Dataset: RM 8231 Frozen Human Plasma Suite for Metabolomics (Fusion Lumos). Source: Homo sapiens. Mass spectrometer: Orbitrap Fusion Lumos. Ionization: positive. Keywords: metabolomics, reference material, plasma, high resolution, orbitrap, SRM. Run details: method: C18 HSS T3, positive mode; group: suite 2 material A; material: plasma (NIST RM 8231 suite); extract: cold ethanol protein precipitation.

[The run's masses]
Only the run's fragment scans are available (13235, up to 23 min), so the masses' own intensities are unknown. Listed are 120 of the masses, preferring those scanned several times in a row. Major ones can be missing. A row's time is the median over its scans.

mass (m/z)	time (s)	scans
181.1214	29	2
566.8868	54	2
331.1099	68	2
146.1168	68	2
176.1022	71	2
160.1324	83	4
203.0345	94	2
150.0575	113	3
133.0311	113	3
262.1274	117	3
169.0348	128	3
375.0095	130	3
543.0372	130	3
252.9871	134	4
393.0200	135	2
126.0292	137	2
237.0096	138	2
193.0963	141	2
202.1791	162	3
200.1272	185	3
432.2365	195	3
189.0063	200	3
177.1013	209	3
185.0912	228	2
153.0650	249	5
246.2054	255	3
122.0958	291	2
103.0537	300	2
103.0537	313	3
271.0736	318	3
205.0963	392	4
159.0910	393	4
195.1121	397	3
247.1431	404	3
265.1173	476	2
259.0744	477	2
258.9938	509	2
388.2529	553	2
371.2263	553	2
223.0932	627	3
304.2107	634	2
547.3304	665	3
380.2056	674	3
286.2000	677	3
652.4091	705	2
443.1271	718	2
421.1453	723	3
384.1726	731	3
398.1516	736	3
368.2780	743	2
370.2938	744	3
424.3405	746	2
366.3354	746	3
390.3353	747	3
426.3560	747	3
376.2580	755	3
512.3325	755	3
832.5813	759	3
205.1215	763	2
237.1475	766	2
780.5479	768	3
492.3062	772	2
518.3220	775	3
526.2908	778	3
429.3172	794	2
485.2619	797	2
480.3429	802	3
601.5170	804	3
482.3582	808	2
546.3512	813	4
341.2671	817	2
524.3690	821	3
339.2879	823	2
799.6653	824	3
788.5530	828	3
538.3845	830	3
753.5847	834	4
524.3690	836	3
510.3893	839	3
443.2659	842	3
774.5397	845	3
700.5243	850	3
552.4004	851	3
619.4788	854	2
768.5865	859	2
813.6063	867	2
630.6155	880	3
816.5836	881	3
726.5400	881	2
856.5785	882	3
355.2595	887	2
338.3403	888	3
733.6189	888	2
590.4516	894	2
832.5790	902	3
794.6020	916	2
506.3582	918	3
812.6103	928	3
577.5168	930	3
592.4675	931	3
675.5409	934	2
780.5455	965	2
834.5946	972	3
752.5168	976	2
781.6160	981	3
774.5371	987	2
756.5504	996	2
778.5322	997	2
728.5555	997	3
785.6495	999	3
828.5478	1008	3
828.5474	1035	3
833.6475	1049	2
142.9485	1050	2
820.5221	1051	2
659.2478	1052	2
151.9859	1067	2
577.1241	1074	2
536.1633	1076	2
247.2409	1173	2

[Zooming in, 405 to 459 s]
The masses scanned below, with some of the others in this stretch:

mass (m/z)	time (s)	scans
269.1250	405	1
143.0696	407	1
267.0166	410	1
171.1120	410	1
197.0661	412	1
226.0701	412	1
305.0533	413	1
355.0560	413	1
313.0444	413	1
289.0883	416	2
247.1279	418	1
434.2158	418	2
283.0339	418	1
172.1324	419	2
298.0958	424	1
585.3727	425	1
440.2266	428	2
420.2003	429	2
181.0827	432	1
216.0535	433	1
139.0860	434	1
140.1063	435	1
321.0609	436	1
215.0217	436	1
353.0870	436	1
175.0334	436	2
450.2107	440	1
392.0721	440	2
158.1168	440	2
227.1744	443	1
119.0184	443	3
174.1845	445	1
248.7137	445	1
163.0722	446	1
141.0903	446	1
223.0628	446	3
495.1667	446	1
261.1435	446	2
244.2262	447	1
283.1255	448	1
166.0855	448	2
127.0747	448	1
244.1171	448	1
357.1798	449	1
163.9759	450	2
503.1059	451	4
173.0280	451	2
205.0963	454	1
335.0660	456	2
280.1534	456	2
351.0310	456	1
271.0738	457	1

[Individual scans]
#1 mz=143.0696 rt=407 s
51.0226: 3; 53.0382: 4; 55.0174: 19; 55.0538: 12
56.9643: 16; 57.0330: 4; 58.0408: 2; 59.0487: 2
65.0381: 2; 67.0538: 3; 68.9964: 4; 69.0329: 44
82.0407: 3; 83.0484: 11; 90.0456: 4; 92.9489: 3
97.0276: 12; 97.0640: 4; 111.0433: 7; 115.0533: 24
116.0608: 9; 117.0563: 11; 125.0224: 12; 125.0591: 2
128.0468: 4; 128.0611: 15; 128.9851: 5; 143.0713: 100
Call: Likely formula C7H10O3 ([M+H]+, ion C7H11O3+). (p = 0.92).
Peak assignments: 125.0591 C7H9O2+ loss of H2O; 111.0433 C6H7O2+ loss of CH4O; 97.0640 C6H9O+ loss of CH2O2; 97.0276 C5H5O2+ loss of C2H6O; 83.0484 C5H7O+ loss of C2H4O2; 69.0329 C4H5O+ loss of C3H6O2; 68.9964 C3HO2+ loss of C4H10O; 67.0538 C5H7+ loss of C2H4O3; 65.0381 C5H5+ loss of C2H6O3; 59.0487 C3H7O+ loss of C4H4O2; 57.0330 C3H5O+ loss of C4H6O2; 55.0538 C4H7+ loss of C3H4O3; 55.0174 C3H3O+ loss of C4H8O2; 53.0382 C4H5+ loss of C3H6O3; 51.0226 C4H3+ loss of C3H8O3
Ranked candidates for C7H10O3 [M+H]+: 2-ethyl-3-methoxy-2H-furan-5-one, CCC1OC(=O)C=C1OC: 0.11; 2,3-dimethoxycyclopent-2-en-1-one, COC1=C(OC)C(=O)CC1: 0.09; mesifurane, COC1=C(C)OC(C)C1=O: 0.04; something else: 0.76

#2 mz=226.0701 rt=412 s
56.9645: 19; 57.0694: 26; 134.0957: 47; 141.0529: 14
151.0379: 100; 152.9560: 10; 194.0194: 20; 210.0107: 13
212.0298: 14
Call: [M+H]+ of C10H11NO5; best candidate, uncertain: 3-Methoxy-4-hydroxyhippuric acid, COc1cc(C(=O)NCC(=O)O)ccc1O. (p = 0.50). Likely class: Carboxylic acids and derivatives.
Peak assignments: 194.0194 C9H6O5+•; 151.0379 C8H7O3+ loss of C2H5NO2; 141.0529 C7H9O3+ loss of C3H3NO2; 57.0694 C4H9+
Ranked candidates for C10H11NO5 [M+H]+: 3-Methoxy-4-hydroxyhippuric acid, COc1cc(C(=O)NCC(=O)O)ccc1O: 0.50; COc1ccc(C(=O)NCC(=O)O)cc1O: 0.03; something else: 0.47

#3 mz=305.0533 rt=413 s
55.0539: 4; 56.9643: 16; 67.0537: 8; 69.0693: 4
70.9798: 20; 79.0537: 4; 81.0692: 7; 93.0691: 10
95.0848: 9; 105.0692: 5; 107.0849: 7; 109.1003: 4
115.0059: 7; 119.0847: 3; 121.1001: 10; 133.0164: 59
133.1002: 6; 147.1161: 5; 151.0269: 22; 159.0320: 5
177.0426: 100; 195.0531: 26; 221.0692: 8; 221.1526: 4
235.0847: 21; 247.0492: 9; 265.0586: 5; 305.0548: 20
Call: Low-mass fragments fit 95.0848 C7H11+, 93.0691 C7H9+, 81.0692 C6H9+, 67.0537 C5H7+.

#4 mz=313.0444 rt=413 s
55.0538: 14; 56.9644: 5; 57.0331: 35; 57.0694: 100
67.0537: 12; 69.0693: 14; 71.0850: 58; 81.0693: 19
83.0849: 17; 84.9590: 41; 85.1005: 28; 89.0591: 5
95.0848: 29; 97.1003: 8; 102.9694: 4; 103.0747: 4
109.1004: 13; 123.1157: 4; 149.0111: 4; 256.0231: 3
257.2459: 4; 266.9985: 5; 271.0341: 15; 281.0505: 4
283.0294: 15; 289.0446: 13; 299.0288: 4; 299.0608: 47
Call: Precursor loses C2H2O to 271.0341. Low-mass fragments fit 109.1004 C8H13+, 97.1003 C7H13+, 95.0848 C7H11+, 85.1005 C6H13+, 83.0849 C6H11+, 81.0693 C6H9+, 71.0850 C5H11+, 69.0693 C5H9+, 67.0537 C5H7+, 57.0694 C4H9+, 57.0331 C3H5O+, 55.0538 C4H7+.

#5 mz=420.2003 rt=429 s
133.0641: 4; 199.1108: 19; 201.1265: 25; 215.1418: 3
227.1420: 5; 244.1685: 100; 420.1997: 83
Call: [M+H]+ of C22H29NO7; a weak lead is O=C(O)C1OC(Oc2ccc3c(c2)C24CCCCC2C(C3)NCC4)C(O)C(O)C1O or something close to it. (p = 0.66). Likely class: Morphinans.
Peak assignments: 420.1997 precursor; 244.1685 C16H22NO+; 227.1420 C16H19O+; 201.1265 C14H17O+; 199.1108 C14H15O+

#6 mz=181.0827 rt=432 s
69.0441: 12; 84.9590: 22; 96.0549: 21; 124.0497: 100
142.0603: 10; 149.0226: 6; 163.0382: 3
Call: Formula candidates: C6H9N6O+, score 0.16. Low-mass fragments fit 142.0603 C5H8N3O2+, 124.0497 C5H6N3O+, 96.0549 C4H6N3+.

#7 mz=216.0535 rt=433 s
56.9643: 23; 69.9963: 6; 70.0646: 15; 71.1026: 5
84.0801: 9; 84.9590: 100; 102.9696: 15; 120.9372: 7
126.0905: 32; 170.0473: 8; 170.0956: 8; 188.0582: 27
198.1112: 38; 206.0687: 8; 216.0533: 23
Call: Probably not a sample metabolite as such: calcium adduct ion, CaC7H14NO4+. (p = 0.66)

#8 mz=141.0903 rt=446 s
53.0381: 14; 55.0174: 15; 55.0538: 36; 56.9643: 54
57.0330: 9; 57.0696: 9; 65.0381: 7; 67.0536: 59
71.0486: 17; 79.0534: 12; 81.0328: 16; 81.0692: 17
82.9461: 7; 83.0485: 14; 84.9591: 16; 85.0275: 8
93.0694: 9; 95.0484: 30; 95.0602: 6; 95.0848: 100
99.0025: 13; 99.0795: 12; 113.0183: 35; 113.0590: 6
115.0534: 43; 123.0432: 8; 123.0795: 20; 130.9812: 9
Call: Likely formula C8H12O2 ([M+H]+, ion C8H13O2+). (p = 0.94).
Peak assignments: 123.0795 C8H11O+ loss of H2O; 113.0590 C6H9O2+ loss of C2H4; 99.0795 C6H11O+ loss of C2H2O; 95.0848 C7H11+ loss of CH2O2; 95.0484 C6H7O+ loss of C2H6O; 93.0694 C7H9+ loss of CH4O2; 85.0275 C4H5O2+ loss of C4H8; 83.0485 C5H7O+ loss of C3H6O; 81.0692 C6H9+ loss of C2H4O2; 81.0328 C5H5O+ loss of C3H8O; 79.0534 C6H7+ loss of C2H6O2; 71.0486 C4H7O+ loss of C4H6O; 67.0536 C5H7+ loss of C3H6O2; 65.0381 C5H5+ loss of C3H8O2; 57.0696 C4H9+ loss of C4H4O2; 57.0330 C3H5O+ loss of C5H8O; 55.0538 C4H7+ loss of C4H6O2; 55.0174 C3H3O+ loss of C5H10O; 53.0381 C4H5+ loss of C4H8O2

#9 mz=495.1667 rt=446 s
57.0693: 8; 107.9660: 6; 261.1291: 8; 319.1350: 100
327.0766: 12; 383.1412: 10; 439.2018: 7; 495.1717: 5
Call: Precursor loses C6H8O6 to 319.1350. Low-mass fragments fit 57.0693 C4H9+.

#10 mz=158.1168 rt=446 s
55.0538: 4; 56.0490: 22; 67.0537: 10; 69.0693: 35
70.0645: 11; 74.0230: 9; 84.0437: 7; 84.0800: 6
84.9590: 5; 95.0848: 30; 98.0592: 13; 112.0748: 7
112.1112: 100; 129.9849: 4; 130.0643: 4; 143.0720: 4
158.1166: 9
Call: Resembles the [M+H-H2O]+ spectrum of 2-amino-3-hydroxynonanoic acid (CCCCCCC(O)C(N)C(=O)O, m/z 172.1332); the precursor differs by -CH2. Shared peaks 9, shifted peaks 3. That gives C8H16NO2+. Treat the relationship as a lead only.
Peak assignments: 158.1166 precursor; 112.1112 C7H14N+ loss of CH2O2; 95.0848 C7H11+ loss of CH5NO2; 84.0800 C5H10N+ loss of C3H6O2; 74.0230 C2H4NO2+ loss of C6H12; 70.0645 C4H8N+ loss of C4H8O2; 69.0693 C5H9+ loss of C3H7NO2; 67.0537 C5H7+ loss of C3H9NO2; 56.0490 C3H6N+; 55.0538 C4H7+

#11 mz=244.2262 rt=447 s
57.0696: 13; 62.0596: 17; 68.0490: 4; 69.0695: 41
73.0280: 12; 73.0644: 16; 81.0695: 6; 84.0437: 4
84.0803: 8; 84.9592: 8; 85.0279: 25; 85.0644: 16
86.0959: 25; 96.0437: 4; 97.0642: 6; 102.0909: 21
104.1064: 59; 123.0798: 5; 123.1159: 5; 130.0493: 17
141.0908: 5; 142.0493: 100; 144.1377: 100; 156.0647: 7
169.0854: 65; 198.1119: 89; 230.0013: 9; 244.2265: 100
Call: Likely formula C14H29NO2 ([M+H]+, ion C14H30NO2+). (p = 0.94).
Peak assignments: 244.2265 precursor; 144.1377 C8H18NO+; 123.1159 C9H15+; 123.0798 C8H11O+; 104.1064 C5H14NO+; 102.0909 C5H12NO+; 97.0642 C6H9O+; 86.0959 C5H12N+; 85.0644 C5H9O+; 85.0279 C4H5O2+; 84.0803 C5H10N+; 84.0437 C4H6NO+; 81.0695 C6H9+; 73.0644 C4H9O+; 73.0280 C3H5O2+; 69.0695 C5H9+; 68.0490 C4H6N+; 62.0596 C2H8NO+; 57.0696 C4H9+

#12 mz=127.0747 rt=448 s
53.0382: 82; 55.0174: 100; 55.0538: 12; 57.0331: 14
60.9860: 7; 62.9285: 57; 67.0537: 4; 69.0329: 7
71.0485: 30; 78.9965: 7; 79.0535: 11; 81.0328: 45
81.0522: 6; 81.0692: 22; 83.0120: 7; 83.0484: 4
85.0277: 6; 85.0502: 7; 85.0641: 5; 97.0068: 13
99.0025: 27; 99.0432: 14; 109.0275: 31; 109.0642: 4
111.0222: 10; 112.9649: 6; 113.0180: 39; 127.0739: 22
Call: Likely formula C7H10O2 ([M+H]+, ion C7H11O2+). (p = 0.74).
Peak assignments: 127.0739 precursor; 99.0432 C5H7O2+ loss of C2H4; 85.0641 C5H9O+ loss of C2H2O; 85.0277 C4H5O2+ loss of C3H6; 83.0484 C5H7O+ loss of C2H4O; 83.0120 C4H3O2+ loss of C3H8; 81.0692 C6H9+ loss of CH2O2; 81.0328 C5H5O+ loss of C2H6O; 79.0535 C6H7+ loss of CH4O2; 71.0485 C4H7O+ loss of C3H4O; 69.0329 C4H5O+ loss of C3H6O; 67.0537 C5H7+ loss of C2H4O2; 57.0331 C3H5O+ loss of C4H6O; 55.0538 C4H7+ loss of C3H4O2; 55.0174 C3H3O+ loss of C4H8O; 53.0382 C4H5+ loss of C3H6O2

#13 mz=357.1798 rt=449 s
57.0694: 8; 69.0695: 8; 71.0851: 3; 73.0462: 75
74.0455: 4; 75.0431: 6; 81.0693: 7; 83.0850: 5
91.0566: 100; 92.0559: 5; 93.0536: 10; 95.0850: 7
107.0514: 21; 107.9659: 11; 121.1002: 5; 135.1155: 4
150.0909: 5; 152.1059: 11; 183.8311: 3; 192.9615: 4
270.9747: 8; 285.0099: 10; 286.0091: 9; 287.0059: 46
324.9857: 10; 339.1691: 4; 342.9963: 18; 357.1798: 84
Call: Low-mass fragments fit 152.1059 C9H14NO+, 95.0850 C7H11+, 93.0536 C3H9O3+, 81.0693 C6H9+, 75.0431 C3H7O2+, 69.0695 C5H9+, 57.0694 C4H9+.

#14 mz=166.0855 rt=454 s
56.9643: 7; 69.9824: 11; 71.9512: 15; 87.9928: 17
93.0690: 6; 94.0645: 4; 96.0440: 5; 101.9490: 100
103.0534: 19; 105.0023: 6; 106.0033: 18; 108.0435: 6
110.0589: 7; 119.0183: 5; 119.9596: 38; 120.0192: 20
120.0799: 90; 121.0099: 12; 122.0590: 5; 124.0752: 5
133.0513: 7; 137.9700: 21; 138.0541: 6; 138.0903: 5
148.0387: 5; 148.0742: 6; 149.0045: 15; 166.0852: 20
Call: The ion is C9H12NO2+.

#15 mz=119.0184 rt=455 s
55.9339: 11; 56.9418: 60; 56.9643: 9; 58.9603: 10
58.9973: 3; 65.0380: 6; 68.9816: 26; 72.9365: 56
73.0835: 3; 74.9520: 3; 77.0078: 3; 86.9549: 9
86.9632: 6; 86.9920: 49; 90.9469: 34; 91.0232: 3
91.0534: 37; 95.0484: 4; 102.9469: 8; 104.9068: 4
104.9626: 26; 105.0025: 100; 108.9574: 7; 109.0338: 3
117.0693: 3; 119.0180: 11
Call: Likely inorganic or metal-containing ion. (p = 0.80)

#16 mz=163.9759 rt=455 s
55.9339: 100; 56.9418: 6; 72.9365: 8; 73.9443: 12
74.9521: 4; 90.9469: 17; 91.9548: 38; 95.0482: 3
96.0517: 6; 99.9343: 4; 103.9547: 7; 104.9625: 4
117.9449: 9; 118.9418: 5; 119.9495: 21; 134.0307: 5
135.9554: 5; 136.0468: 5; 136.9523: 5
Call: Likely inorganic or metal-containing ion. (p = 0.80)

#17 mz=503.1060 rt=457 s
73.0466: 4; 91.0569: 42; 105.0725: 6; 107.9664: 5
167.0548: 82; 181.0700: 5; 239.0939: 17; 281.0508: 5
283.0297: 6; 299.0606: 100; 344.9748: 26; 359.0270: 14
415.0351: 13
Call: Likely siloxane background ion. (p = 0.95)

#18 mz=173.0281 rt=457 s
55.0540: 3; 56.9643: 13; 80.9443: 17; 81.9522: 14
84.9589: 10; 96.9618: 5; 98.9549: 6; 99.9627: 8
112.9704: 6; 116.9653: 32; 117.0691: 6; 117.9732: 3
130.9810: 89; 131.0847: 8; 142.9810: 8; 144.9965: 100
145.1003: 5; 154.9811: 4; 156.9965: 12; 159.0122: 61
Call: Likely inorganic or metal-containing ion. A better scan would help confirm this. (p = 0.78)

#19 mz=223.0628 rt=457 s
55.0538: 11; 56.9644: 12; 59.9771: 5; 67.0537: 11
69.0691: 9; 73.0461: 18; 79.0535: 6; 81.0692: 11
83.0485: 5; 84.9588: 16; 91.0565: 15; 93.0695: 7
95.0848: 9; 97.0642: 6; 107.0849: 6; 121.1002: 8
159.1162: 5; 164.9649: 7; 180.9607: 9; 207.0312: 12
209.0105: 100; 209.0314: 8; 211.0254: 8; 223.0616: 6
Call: Low-mass fragments fit 107.0849 C8H11+, 97.0642 C6H9O+, 95.0848 C7H11+, 93.0695 C7H9+, 81.0692 C6H9+, 79.0535 C6H7+, 69.0691 C5H9+, 67.0537 C5H7+, 55.0538 C4H7+.

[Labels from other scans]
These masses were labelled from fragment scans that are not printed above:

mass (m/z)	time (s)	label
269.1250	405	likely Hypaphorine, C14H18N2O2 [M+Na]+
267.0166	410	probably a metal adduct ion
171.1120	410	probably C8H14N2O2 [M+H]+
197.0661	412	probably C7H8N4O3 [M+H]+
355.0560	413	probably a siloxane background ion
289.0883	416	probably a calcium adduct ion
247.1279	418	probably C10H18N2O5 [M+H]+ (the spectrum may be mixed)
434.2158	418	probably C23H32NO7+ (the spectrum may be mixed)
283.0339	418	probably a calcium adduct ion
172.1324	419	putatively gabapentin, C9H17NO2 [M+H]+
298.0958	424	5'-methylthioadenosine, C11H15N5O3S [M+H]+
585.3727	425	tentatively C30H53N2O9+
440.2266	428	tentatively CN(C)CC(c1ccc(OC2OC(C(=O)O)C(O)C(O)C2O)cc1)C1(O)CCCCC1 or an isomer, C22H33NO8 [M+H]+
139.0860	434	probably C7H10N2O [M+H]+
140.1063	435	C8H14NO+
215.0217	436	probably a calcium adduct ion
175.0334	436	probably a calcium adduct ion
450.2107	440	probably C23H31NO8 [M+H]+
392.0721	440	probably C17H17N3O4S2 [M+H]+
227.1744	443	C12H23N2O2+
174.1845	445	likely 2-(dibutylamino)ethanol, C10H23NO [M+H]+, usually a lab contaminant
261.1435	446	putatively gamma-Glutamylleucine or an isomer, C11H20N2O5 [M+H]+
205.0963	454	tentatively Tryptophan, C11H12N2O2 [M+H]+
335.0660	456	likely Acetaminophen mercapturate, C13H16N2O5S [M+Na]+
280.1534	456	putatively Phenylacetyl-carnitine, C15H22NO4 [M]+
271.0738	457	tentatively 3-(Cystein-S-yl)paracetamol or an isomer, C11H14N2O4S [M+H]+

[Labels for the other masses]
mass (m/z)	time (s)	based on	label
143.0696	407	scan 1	probably C7H10O3 [M+H]+
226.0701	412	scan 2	tentatively 3-Methoxy-4-hydroxyhippuric acid, C10H11NO5 [M+H]+
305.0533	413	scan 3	no label
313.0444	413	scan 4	no label
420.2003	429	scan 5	tentatively O=C(O)C1OC(Oc2ccc3c(c2)C24CCCCC2C(C3)NCC4)C(O)C(O)C1O or an isomer, C22H29NO7 [M+H]+
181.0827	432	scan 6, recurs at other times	no label (perhaps background, or a peak's tail)
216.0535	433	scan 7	probably a calcium adduct ion
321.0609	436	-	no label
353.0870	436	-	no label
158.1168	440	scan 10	C8H16NO2+
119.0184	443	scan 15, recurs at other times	probably an inorganic or metal-containing ion (perhaps background, or a peak's tail)
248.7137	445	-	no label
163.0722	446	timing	probably [M+Na]+ of the molecule that gives 141.0903 (C8H12O2)
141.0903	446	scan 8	probably C8H12O2 [M+H]+
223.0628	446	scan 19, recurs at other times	no label (perhaps background, or a peak's tail)
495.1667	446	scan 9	no label
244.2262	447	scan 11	probably C14H29NO2 [M+H]+
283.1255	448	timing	probably [M+Na]+ of the molecule that gives 261.1435 (putatively gamma-Glutamylleucine or an isomer)
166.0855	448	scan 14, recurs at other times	probably C9H12NO2+ (perhaps background, or a peak's tail)
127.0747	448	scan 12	probably C7H10O2 [M+H]+
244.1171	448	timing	probably [M+H-NH3]+ of the molecule that gives 261.1435 (putatively gamma-Glutamylleucine or an isomer)
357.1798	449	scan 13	no label
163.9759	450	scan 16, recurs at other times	probably an inorganic or metal-containing ion (perhaps background, or a peak's tail)
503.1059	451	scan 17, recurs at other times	probably a siloxane background ion (perhaps background, or a peak's tail)
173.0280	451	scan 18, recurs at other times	probably an inorganic or metal-containing ion (perhaps background, or a peak's tail)
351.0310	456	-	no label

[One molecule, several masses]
- At 446 s, 2 masses probably come from one molecule, C8H12O2: 141.0903 [M+H]+ and 163.0722 [M+Na]+.
- At 446 s, 3 masses probably come from one molecule, putatively gamma-Glutamylleucine or an isomer (C11H20N2O5): 261.1435 [M+H]+, 283.1255 [M+Na]+ and 244.1171 [M+H-NH3]+.